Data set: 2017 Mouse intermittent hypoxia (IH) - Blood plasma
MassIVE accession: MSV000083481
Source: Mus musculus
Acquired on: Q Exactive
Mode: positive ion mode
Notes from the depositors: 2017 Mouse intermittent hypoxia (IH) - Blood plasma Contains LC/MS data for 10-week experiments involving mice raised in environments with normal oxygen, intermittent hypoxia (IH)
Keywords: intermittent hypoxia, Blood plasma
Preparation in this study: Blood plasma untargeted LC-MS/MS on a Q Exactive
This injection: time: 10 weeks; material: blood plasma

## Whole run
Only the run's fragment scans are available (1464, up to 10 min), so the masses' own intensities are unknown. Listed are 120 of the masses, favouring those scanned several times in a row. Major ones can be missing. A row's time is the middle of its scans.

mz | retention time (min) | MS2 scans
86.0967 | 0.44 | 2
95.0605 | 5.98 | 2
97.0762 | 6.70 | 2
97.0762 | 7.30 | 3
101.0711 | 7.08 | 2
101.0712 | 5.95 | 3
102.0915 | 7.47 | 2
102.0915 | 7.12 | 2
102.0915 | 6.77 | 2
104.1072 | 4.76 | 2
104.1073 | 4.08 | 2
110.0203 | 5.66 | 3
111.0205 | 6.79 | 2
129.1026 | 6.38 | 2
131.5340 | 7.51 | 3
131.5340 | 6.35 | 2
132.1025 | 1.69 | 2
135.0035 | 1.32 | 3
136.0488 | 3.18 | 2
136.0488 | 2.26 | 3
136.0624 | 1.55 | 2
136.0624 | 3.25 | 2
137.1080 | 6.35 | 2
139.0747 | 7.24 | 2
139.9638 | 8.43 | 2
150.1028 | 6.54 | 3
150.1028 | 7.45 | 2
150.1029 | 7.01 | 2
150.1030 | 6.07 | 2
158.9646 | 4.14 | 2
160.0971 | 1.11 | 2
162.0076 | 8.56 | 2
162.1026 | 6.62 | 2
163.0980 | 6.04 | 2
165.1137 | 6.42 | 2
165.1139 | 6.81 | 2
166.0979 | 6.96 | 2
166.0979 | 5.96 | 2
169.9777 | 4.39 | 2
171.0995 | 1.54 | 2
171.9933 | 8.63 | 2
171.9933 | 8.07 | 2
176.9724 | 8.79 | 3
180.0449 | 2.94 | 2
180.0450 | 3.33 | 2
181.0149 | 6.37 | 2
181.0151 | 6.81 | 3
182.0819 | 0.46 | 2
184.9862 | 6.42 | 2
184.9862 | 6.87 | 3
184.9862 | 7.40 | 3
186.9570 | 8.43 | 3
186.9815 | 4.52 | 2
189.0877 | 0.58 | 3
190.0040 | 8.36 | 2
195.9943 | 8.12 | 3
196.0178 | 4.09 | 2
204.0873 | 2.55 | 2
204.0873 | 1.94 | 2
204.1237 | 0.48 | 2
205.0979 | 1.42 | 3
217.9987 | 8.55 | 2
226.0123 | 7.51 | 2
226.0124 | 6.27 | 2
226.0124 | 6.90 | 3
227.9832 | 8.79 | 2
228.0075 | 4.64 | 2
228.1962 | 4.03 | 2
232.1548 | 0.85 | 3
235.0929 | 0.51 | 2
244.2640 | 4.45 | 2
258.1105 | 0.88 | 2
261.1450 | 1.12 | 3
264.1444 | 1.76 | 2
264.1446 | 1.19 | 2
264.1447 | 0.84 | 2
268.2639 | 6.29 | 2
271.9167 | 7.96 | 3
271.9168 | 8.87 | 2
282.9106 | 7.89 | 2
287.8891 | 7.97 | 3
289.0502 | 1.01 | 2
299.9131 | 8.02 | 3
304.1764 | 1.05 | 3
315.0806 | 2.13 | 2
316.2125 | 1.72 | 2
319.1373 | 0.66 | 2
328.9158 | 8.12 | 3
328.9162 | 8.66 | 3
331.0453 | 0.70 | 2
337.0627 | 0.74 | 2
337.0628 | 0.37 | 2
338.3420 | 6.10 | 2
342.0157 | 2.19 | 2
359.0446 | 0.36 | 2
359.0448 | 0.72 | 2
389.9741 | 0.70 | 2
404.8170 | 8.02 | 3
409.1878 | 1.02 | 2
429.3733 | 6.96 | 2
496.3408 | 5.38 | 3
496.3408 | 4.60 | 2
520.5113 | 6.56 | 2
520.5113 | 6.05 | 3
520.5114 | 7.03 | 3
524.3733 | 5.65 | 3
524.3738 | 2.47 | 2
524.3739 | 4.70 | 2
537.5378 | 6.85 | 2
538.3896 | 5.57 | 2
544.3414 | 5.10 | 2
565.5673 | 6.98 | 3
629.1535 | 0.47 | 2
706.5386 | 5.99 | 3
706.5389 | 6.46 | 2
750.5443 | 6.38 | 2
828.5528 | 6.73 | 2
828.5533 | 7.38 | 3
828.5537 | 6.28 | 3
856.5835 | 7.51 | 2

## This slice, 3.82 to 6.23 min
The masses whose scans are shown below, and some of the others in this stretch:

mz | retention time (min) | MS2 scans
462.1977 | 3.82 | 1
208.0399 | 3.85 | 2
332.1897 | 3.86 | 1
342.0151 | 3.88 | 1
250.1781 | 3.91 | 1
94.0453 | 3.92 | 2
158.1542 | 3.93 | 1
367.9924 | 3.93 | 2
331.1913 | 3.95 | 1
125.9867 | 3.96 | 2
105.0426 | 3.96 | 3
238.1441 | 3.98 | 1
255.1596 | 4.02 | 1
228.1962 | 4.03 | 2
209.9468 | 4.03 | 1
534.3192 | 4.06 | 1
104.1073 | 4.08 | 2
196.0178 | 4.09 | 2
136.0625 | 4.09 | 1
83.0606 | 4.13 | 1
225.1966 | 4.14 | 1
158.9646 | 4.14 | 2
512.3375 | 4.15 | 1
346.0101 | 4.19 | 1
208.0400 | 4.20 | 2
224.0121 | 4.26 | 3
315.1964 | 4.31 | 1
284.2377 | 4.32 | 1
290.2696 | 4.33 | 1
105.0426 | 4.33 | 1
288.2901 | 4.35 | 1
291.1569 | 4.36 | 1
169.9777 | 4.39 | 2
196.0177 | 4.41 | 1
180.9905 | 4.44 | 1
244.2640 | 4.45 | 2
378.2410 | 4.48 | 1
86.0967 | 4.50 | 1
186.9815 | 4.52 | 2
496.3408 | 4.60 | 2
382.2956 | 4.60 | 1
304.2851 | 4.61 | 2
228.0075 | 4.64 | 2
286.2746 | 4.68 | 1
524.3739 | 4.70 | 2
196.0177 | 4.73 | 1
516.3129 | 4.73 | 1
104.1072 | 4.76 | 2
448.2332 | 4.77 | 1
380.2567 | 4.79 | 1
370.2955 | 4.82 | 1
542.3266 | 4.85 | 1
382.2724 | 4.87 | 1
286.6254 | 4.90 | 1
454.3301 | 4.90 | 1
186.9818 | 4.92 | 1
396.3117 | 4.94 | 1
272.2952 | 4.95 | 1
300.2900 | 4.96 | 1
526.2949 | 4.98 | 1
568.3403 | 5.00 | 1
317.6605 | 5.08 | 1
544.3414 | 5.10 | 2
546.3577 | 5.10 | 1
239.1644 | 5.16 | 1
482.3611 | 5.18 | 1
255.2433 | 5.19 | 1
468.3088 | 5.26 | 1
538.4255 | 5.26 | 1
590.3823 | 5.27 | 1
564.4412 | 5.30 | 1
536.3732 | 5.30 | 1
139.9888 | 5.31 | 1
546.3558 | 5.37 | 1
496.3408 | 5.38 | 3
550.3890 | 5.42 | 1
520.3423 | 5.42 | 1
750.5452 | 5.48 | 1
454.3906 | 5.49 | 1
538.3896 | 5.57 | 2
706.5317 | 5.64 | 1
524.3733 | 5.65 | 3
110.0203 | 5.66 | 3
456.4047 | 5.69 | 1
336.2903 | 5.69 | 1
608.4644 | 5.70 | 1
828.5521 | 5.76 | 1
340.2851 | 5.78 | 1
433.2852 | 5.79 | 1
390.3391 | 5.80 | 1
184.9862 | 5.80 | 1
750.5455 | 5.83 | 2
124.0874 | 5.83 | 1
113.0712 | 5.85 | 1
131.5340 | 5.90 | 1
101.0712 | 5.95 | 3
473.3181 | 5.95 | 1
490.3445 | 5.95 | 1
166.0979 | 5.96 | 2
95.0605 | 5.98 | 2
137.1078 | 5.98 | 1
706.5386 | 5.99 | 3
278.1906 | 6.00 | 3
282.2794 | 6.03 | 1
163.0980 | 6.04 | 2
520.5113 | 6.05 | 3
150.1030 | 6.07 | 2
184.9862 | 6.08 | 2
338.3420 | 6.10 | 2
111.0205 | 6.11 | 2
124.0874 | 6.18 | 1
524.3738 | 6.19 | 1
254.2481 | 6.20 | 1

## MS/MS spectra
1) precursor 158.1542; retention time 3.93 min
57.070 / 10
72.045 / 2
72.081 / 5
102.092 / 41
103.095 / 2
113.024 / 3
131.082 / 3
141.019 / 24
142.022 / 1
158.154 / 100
Ion C9H20NO+, likely [M+H]+ of C9H19NO; structure open. This scan alone may not settle the call.
Annotated peaks:
158.154 C9H20NO+ (precursor)
102.092 C5H12NO+ (loss of C4H8)
72.081 C4H10N+ (loss of C5H10O)
57.070 C4H9+

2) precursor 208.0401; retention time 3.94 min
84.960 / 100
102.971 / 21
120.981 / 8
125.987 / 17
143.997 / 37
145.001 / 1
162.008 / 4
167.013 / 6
Reads as calcium adduct ion (CaC7H10N3O2+).

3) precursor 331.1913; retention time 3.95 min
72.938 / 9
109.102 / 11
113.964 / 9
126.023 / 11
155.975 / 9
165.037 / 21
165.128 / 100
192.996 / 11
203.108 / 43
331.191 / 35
[M+H]+ of C20H26O4; best candidate, uncertain: 15-Hydroxy-7-oxodehydroabietic acid, CC(C)(O)c1ccc2c(c1)C(=O)CC1C(C)(C(=O)O)CCCC21C.
Candidates for C20H26O4 [M+H]+, with the chance of each:
15-Hydroxy-7-oxodehydroabietic acid, CC(C)(O)c1ccc2c(c1)C(=O)CC1C(C)(C(=O)O)CCCC21C, p=0.62
CC(C)c1cc2c(cc1O)C(=O)CC1C(C)(C(=O)O)CCCC21C, p=0.04
other, p=0.34
Annotated peaks:
331.191 C20H27O4+ (precursor)
203.108 C13H15O2+
165.128 C11H17O+
109.102 C8H13+

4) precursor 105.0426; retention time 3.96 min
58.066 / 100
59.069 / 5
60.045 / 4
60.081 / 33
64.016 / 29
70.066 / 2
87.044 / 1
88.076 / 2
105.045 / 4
Composition C4H6N2Na+; not identified further. Another ion of the same compound would help confirm this.

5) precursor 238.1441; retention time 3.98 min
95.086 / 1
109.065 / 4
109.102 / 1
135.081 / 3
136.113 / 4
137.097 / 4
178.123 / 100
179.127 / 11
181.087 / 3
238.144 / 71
Ion C13H20NO3+, likely [M+H]+ of C13H19NO3; structure open.
Annotated peaks:
238.144 C13H20NO3+ (precursor)
178.123 C11H16NO+ (loss of C2H4O2)
137.097 C9H13O+

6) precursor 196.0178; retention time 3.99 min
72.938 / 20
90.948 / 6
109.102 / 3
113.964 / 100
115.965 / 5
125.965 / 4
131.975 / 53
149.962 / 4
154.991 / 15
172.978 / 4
Reads as inorganic or metal-containing ion.

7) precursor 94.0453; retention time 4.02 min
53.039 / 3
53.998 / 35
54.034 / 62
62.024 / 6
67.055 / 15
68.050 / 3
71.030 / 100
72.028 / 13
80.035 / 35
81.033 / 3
No confident formula. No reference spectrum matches.

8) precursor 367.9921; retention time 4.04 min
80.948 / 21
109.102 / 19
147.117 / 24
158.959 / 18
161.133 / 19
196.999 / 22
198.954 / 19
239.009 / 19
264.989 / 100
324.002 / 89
Reads as iron adduct ion (FeC9H14NO11+). This scan alone may not settle the call.

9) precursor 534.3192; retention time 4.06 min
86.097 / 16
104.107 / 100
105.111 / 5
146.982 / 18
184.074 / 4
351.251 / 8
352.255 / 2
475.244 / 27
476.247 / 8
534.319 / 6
A weak lead: LPC 16:0;O, C24H50NO8P, [M+Na]+.
Annotated peaks:
534.319 C24H50NNaO8P+ (precursor)
475.244 C21H41NaO8P+ (loss of C3H9N)
351.251 C19H36NaO4+
146.982 C2H5NaO4P+
104.107 C5H14NO+
86.097 C5H12N+

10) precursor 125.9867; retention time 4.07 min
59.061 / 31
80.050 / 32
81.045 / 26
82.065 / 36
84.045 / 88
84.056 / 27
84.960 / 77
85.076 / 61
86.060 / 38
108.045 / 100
No confident formula. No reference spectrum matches.

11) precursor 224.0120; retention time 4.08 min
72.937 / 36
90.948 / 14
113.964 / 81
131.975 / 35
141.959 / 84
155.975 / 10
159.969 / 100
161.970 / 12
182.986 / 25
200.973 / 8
Reads as inorganic or metal-containing ion.

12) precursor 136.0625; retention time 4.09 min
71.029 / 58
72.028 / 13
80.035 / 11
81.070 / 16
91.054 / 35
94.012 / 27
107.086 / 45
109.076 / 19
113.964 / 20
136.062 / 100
Tentative composition C5H6N5+. Some main peaks are unassigned, so the spectrum may be mixed.

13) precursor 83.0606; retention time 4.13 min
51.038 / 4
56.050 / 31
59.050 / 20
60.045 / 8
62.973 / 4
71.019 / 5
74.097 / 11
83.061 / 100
[M+H]+ of C4H6N2; best candidate, uncertain: Fomepizole, Cc1cn[nH]c1.

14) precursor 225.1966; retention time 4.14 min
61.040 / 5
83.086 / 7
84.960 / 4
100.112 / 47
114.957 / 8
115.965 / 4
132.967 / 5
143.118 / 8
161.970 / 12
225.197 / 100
Likely Dicyclohexylurea, O=C(NC1CCCCC1)NC1CCCCC1 (C13H24N2O, [M+H]+). Likely class: Organic carbonic acids and derivatives.
Candidates for C13H24N2O [M+H]+, with the chance of each:
Dicyclohexylurea, O=C(NC1CCCCC1)NC1CCCCC1, p=0.84
other, p=0.16
Annotated peaks:
225.197 C13H25N2O+ (precursor)
143.118 C7H15N2O+ from *NC(=O)NC1CCCCC1
100.112 C6H14N+ from *NC1CCCCC1
83.086 C6H11+ from *C1CCCCC1

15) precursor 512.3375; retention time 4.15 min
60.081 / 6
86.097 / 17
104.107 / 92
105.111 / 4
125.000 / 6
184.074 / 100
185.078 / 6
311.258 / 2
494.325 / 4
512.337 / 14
A weak lead: LPC 16:0;O, C24H50NO8P, [M+H]+.
Annotated peaks:
512.337 C24H51NO8P+ (precursor)
494.325 C24H49NO7P+ (loss of H2O)
184.074 C5H15NO4P+
125.000 C2H6O4P+
104.107 C5H14NO+
86.097 C5H12N+
60.081 C3H10N+

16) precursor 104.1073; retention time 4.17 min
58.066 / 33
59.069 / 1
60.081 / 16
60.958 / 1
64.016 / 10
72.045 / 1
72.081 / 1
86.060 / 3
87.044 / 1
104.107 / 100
[M]+ of C5H14NO; a weak lead is Choline, C[N+](C)(C)CCO or something close to it. Likely class: Organonitrogen compounds.
Candidates for C5H14NO [M]+, with the chance of each:
Choline, C[N+](C)(C)CCO, p=0.46
other, p=0.54
Annotated peaks:
104.107 C5H14NO+ (precursor)
60.081 C3H10N+ (loss of C2H4O)
58.066 C3H8N+ (loss of C2H6O)

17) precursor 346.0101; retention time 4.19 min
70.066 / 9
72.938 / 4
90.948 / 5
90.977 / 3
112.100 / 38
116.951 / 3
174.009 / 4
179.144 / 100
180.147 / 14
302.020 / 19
Reads as iron adduct ion (FeC10H14N2O8+).

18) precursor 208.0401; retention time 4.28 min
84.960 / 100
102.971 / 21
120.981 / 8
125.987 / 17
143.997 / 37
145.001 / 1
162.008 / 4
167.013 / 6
Reads as calcium adduct ion (CaC7H10N3O2+).

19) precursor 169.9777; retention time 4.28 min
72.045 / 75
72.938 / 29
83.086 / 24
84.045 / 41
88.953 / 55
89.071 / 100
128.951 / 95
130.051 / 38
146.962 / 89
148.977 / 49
Reads as inorganic or metal-containing ion. This scan alone may not settle the call.

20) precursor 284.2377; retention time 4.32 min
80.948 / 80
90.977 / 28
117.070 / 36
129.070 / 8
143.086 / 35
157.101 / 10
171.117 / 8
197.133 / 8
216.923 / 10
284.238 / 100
Composition C20H30N+; not identified further. This scan alone may not settle the call.

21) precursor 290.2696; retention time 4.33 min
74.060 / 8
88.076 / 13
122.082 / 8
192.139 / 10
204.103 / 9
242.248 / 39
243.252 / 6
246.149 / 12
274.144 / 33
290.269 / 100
Tentative composition C16H36NO3+.
Candidates for C16H35NO3 [M+H]+, with the chance of each:
N,N-bis(2-hydroxyethyl)dodecan-1-amine oxide, CCCCCCCCCCCC[N+]([O-])(CCO)CCO, p=0.48
other, p=0.52
Annotated peaks:
290.269 C16H36NO3+ (precursor)
242.248 C15H32NO+ (loss of CH4O2)
122.082 C4H12NO3+
88.076 C4H10NO+
74.060 C3H8NO+

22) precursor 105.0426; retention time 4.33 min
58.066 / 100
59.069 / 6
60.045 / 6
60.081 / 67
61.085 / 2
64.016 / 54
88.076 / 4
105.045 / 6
Composition C4H6N2Na+; not identified further. Another ion of the same compound would help confirm this.

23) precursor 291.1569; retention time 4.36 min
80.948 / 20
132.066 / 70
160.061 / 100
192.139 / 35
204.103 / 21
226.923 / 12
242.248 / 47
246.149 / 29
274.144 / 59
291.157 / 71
Fragments with one fitting formula: 132.066 C5H10NO3+. No confident formula. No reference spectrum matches.

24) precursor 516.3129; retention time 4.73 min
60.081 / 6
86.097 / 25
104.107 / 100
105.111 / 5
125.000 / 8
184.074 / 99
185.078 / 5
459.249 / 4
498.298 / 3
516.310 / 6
A weak lead: LPC 18:4, C26H46NO7P, [M+H]+.
Annotated peaks:
516.310 C26H47NO7P+ (precursor)
184.074 C5H15NO4P+
125.000 C2H6O4P+
104.107 C5H14NO+
86.097 C5H12N+
60.081 C3H10N+

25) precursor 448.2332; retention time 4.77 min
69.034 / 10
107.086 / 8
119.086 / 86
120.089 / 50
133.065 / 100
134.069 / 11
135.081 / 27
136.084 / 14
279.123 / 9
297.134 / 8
Ion C24H34NO7+, likely [M+NH4]+ of C24H30O7; structure open.
Annotated peaks:
297.134 C15H21O6+
279.123 C15H19O5+
135.081 C9H11O+
133.065 C9H9O+
119.086 C9H11+
107.086 C8H11+
69.034 C4H5O+

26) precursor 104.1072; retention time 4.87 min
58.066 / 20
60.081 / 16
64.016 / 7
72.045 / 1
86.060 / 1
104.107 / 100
Likely Choline, C[N+](C)(C)CCO (C5H14NO, [M]+). Likely class: Organonitrogen compounds. This scan alone may not settle the call.
Candidates for C5H14NO [M]+, with the chance of each:
Choline, C[N+](C)(C)CCO, p=0.88
other, p=0.12
Annotated peaks:
104.107 C5H14NO+ (precursor)
60.081 C3H10N+ protonated trimethylamine
58.066 C3H8N+ dimethyliminium

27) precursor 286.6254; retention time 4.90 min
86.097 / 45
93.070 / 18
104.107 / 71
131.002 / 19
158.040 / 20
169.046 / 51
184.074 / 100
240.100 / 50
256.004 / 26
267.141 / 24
Fragments with one fitting formula: 86.097 C5H12N+. No confident formula. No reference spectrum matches.

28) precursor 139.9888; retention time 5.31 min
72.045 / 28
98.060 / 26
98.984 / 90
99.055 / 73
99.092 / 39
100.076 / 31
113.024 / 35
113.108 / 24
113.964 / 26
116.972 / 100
No confident formula. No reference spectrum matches.

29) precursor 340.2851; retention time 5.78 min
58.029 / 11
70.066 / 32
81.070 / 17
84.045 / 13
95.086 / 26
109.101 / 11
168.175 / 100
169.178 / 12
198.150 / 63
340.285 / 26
Composition C20H38NO3+; not identified further.
Annotated peaks:
340.285 C20H38NO3+ (precursor)
198.150 C11H20NO2+
168.175 C11H22N+
109.101 C8H13+
95.086 C7H11+
84.045 C4H6NO+
81.070 C6H9+
70.066 C4H8N+
58.029 C2H4NO+

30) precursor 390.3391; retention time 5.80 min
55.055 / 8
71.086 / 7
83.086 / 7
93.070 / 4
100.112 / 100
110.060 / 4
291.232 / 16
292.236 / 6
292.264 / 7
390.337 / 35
Composition C25H44NO2+; not identified further.
Annotated peaks:
390.337 C25H44NO2+ (precursor)
292.264 C19H34NO+ (loss of C6H10O)
291.232 C19H31O2+ (loss of C6H13N)
100.112 C6H14N+
83.086 C6H11+
71.086 C5H11+
55.055 C4H7+

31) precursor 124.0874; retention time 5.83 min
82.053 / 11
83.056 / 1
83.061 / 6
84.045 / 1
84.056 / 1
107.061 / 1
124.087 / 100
Composition C6H10N3+; not identified further.
Annotated peaks:
124.087 C6H10N3+ (precursor)
107.061 C6H7N2+ (loss of NH3)
84.056 C3H6N3+ (loss of C3H4)
83.061 C4H7N2+ (loss of C2H3N)

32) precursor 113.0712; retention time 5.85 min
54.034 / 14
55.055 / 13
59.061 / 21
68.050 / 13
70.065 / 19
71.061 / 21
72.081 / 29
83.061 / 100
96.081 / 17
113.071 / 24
Composition C5H9N2O+; not identified further.
Annotated peaks:
113.071 C5H9N2O+ (precursor)
83.061 C4H7N2+ (loss of CH2O)
71.061 C3H7N2+ (loss of C2H2O)
70.065 C4H8N+ (loss of HNCO)
68.050 C4H6N+ (loss of CH3NO)
59.061 C2H7N2+ (loss of C3H2O)
55.055 C4H7+ (loss of CH2N2O)
54.034 C3H4N+ (loss of C2H5NO)

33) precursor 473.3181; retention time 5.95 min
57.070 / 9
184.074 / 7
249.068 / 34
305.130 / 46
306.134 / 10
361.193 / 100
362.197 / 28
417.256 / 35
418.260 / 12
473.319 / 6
Ion C29H46O3P+, likely [M+H]+ of C29H45O3P; structure open.
Candidates for C29H45O3P [M+H]+, with the chance of each:
CC(C)(C)c1ccc(OP(C)(=O)Oc2ccc(C(C)(C)C)cc2C(C)(C)C)c(C(C)(C)C)c1, p=0.25
bis(2,4-ditert-butylphenyl) methyl phosphite, COP(Oc1ccc(C(C)(C)C)cc1C(C)(C)C)Oc1ccc(C(C)(C)C)cc1C(C)(C)C, p=0.14
Cc1cc(C(C)(C)C)c(OP(O)Oc2ccc(C(C)(C)C)cc2C(C)(C)C)c(C(C)(C)C)c1, p=0.11
other, p=0.50
Annotated peaks:
473.319 C29H46O3P+ (precursor)
417.256 C25H38O3P+ (loss of C4H8)
361.193 C21H30O3P+
305.130 C17H22O3P+
249.068 C13H14O3P+
57.070 C4H9+

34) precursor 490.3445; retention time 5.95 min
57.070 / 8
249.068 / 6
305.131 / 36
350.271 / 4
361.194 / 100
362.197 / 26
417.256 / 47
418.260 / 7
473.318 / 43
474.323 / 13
Comes out with scan 33, and together they fit one molecule, C29H45O3P, as [M+H]+ there and [M+NH4]+ here. So this ion is probably C29H49NO3P+.
Annotated peaks:
473.318 C29H46O3P+ (loss of NH3)
417.256 C25H38O3P+ (loss of C4H11N)
361.194 C21H30O3P+
305.131 C17H22O3P+
249.068 C13H14O3P+
57.070 C4H9+

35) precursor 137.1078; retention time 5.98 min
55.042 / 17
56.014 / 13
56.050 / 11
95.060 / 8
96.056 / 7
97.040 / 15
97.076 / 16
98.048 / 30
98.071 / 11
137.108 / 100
Tentative composition C8H13N2+. The call may need more than this one scan.

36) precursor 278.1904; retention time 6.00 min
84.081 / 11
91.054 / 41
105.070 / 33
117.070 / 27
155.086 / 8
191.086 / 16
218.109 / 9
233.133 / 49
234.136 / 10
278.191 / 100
Composition C20H24N+; not identified further. Likely class: Dibenzocycloheptenes.
Annotated peaks:
278.191 C20H24N+ (precursor)
233.133 C18H17+ (loss of C2H7N)
218.109 C17H14+•
191.086 C15H11+ (loss of C5H13N)
155.086 C12H11+
117.070 C9H9+
105.070 C8H9+
91.054 C7H7+
84.081 C5H10N+

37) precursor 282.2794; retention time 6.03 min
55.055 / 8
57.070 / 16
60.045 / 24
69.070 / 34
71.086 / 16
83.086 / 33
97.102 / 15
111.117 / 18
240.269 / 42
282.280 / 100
Composition C18H36NO+; not identified further.
Candidates, with the chance of each:
N-[(E)-hexadec-2-enyl]acetamide, CCCCCCCCCCCCCC=CCNC(C)=O as [M+H]+, p=0.44
N-[(2S,3R)-3-hydroxyhexadecan-2-yl]acetamide, CCCCCCCCCCCCCC(O)C(C)NC(C)=O as [M+H-H2O]+, p=0.08
other, p=0.48
Annotated peaks:
282.280 C18H36NO+ (precursor)
240.269 C16H34N+ (loss of C2H2O)
111.117 C8H15+
97.102 C7H13+
83.086 C6H11+
71.086 C5H11+
69.070 C5H9+
60.045 C2H6NO+
57.070 C4H9+
55.055 C4H7+

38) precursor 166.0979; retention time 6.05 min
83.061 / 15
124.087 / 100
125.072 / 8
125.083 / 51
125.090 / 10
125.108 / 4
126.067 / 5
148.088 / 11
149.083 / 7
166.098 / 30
Ion C8H12N3O+, likely [M+H]+ of C8H11N3O; structure open.
Candidates for C8H11N3O [M+H]+, with the chance of each:
N-(2,5-dimethylpyrimidin-4-yl)acetamide, CC(=O)Nc1nc(C)ncc1C (in silico), p=0.09
CC(=O)Nc1cnc(C)nc1C (in silico), p=0.04
CC(=O)Nc1nc(C)cnc1C (in silico), p=0.04
other, p=0.83
Annotated peaks:
166.098 C8H12N3O+ (precursor)
148.088 C8H10N3+ (loss of H2O)
126.067 C5H8N3O+ (loss of C3H4)
125.072 C6H9N2O+ (loss of C2H3N)
124.087 C6H10N3+ (loss of C2H2O)
83.061 C4H7N2+ (loss of C4H5NO)

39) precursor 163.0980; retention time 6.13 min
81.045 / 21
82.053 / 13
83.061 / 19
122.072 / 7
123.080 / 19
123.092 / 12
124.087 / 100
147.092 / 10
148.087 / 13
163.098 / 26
Composition C8H11N4+; not identified further.
Annotated peaks:
163.098 C8H11N4+ (precursor)
124.087 C6H10N3+ (loss of C2HN)
123.092 C7H11N2+ (loss of CN2)
123.080 C6H9N3+•
122.072 C6H8N3+ (loss of C2H3N)
83.061 C4H7N2+ (loss of C4H4N2)
81.045 C4H5N2+ (loss of C4H6N2)

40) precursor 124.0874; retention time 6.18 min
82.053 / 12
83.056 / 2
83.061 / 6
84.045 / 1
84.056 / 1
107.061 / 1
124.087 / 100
Composition C6H10N3+; not identified further.
Annotated peaks:
124.087 C6H10N3+ (precursor)
107.061 C6H7N2+ (loss of NH3)
84.056 C3H6N3+ (loss of C3H4)
83.061 C4H7N2+ (loss of C2H3N)

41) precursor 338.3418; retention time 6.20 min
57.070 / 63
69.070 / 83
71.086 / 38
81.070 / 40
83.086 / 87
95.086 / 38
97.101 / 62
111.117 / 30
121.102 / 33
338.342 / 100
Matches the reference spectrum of FA 22:1 amide: C22H43NO, ion [M+H]+. The chain is known only by its carbons and double bonds. (fatty acid amide).
Annotated peaks:
338.342 C22H44NO+ (precursor)
121.102 C9H13+
111.117 C8H15+
97.101 C7H13+
95.086 C7H11+
83.086 C6H11+
81.070 C6H9+
71.086 C5H11+
69.070 C5H9+
57.070 C4H9+

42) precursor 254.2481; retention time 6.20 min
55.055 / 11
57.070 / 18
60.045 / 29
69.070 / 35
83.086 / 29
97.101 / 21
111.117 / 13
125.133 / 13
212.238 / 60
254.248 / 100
Composition C16H32NO+; not identified further.
Annotated peaks:
254.248 C16H32NO+ (precursor)
212.238 C14H30N+ (loss of C2H2O)
125.133 C9H17+
111.117 C8H15+
97.101 C7H13+
83.086 C6H11+
69.070 C5H9+
60.045 C2H6NO+
57.070 C4H9+
55.055 C4H7+

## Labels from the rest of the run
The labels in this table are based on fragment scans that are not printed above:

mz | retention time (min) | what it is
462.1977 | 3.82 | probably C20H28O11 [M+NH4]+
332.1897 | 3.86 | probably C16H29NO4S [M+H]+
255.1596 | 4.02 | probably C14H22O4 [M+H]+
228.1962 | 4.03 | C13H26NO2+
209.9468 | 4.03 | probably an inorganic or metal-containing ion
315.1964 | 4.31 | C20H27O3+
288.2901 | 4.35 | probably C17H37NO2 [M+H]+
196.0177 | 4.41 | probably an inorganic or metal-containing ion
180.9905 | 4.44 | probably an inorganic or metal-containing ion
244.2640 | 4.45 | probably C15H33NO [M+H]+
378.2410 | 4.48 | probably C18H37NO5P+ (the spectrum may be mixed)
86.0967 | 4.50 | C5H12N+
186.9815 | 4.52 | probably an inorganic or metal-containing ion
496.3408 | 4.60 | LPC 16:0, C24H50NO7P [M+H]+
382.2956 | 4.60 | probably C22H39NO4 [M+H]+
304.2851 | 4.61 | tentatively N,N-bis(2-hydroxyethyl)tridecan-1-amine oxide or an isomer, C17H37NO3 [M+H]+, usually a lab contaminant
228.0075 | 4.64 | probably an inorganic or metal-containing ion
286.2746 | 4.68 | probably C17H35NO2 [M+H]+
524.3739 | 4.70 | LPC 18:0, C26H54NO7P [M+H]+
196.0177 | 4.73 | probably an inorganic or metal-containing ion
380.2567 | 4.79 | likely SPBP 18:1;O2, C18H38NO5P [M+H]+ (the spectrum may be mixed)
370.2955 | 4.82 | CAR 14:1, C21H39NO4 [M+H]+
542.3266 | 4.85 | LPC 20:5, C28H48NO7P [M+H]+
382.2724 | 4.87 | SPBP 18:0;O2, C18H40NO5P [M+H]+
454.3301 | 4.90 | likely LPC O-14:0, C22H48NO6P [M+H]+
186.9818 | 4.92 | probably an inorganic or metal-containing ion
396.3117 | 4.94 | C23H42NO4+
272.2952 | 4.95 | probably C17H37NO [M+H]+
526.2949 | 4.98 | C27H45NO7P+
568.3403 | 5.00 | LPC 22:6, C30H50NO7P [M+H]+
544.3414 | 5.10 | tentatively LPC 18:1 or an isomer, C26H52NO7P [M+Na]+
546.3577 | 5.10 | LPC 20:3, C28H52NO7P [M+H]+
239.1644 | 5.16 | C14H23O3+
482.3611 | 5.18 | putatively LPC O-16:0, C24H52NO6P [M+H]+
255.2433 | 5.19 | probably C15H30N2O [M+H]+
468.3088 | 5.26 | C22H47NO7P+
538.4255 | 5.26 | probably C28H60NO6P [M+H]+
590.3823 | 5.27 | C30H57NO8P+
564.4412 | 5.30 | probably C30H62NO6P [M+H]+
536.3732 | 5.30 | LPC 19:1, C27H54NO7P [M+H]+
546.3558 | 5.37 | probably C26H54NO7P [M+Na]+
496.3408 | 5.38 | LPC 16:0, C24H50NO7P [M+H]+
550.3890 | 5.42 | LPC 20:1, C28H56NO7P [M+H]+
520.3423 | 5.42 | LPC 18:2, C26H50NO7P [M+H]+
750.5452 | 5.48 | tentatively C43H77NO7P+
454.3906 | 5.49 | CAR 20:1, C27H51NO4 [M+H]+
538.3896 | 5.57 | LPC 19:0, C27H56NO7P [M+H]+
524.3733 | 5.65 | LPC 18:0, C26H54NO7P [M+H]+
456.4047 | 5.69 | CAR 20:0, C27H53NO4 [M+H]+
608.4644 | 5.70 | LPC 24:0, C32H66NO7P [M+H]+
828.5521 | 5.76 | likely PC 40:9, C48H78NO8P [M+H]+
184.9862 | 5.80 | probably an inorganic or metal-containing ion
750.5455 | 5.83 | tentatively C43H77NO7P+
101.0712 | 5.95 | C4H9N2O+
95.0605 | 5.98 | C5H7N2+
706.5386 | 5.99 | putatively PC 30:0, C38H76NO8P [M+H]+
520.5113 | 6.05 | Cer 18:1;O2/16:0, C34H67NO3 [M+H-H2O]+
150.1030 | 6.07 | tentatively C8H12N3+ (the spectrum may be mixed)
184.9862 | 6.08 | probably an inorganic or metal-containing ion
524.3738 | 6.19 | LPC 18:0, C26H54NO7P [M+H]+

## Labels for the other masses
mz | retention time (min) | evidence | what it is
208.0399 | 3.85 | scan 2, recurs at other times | probably a calcium adduct ion (perhaps background, or a peak's tail)
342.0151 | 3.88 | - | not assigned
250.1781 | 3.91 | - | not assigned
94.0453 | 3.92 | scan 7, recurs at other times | not assigned (perhaps background, or a peak's tail)
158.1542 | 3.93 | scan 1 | probably C9H19NO [M+H]+
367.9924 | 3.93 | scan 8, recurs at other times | probably an iron adduct ion (perhaps background, or a peak's tail)
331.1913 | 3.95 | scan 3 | tentatively 15-Hydroxy-7-oxodehydroabietic acid, C20H26O4 [M+H]+
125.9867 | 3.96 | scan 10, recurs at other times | not assigned (perhaps background, or a peak's tail)
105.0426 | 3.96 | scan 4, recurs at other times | probably C4H6N2Na+ (perhaps background, or a peak's tail)
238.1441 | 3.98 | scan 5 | probably C13H19NO3 [M+H]+
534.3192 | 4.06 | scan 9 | tentatively LPC 16:0;O, C24H50NO8P [M+Na]+
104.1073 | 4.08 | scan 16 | tentatively Choline or an isomer, C5H14NO [M]+
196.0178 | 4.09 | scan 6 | probably an inorganic or metal-containing ion
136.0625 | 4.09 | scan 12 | tentatively C5H6N5+ (the spectrum may be mixed)
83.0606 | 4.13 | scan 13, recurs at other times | tentatively Fomepizole, C4H6N2 [M+H]+ (perhaps background, or a peak's tail)
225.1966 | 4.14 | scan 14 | likely Dicyclohexylurea, C13H24N2O [M+H]+, usually a lab contaminant
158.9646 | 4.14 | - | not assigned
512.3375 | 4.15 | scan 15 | tentatively LPC 16:0;O, C24H50NO8P [M+H]+
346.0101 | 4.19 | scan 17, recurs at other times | probably an iron adduct ion (perhaps background, or a peak's tail)
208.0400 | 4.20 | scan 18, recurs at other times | probably a calcium adduct ion (perhaps background, or a peak's tail)
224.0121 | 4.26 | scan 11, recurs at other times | probably an inorganic or metal-containing ion (perhaps background, or a peak's tail)
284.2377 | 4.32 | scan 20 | probably C20H30N+
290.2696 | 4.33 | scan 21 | tentatively C16H36NO3+
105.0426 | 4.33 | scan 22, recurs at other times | probably C4H6N2Na+ (perhaps background, or a peak's tail)
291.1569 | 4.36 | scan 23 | not assigned
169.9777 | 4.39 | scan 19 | probably an inorganic or metal-containing ion
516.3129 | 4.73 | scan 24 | tentatively LPC 18:4, C26H46NO7P [M+H]+
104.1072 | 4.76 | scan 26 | likely Choline, C5H14NO [M]+
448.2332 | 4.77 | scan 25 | probably C24H30O7 [M+NH4]+
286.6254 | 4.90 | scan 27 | not assigned
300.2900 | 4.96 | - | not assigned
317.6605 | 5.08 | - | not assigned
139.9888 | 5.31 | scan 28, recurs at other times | not assigned (perhaps background, or a peak's tail)
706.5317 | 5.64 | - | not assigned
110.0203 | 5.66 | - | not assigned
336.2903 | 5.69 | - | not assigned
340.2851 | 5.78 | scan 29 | C20H38NO3+
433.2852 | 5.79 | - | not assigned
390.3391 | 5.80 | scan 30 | C25H44NO2+
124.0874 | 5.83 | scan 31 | C6H10N3+
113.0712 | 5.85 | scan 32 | C5H9N2O+
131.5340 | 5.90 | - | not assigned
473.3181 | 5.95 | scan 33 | probably C29H45O3P [M+H]+
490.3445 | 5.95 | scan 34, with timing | probably [M+NH4]+ of the molecule that gives 473.3181 (C29H45O3P)
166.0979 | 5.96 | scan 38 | probably C8H11N3O [M+H]+
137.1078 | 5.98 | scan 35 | tentatively C8H13N2+
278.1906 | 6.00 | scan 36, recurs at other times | C20H24N+ (perhaps background, or a peak's tail)
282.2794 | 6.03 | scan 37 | C18H36NO+
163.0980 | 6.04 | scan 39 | C8H11N4+
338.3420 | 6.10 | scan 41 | putatively FA 22:1 amide, C22H43NO [M+H]+, usually a lab contaminant
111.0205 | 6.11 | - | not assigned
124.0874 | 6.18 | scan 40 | C6H10N3+
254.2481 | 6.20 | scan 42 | C16H32NO+

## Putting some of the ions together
- At 5.95 min, 2 masses probably come from one molecule, C29H45O3P: 473.3181 [M+H]+ and 490.3445 [M+NH4]+.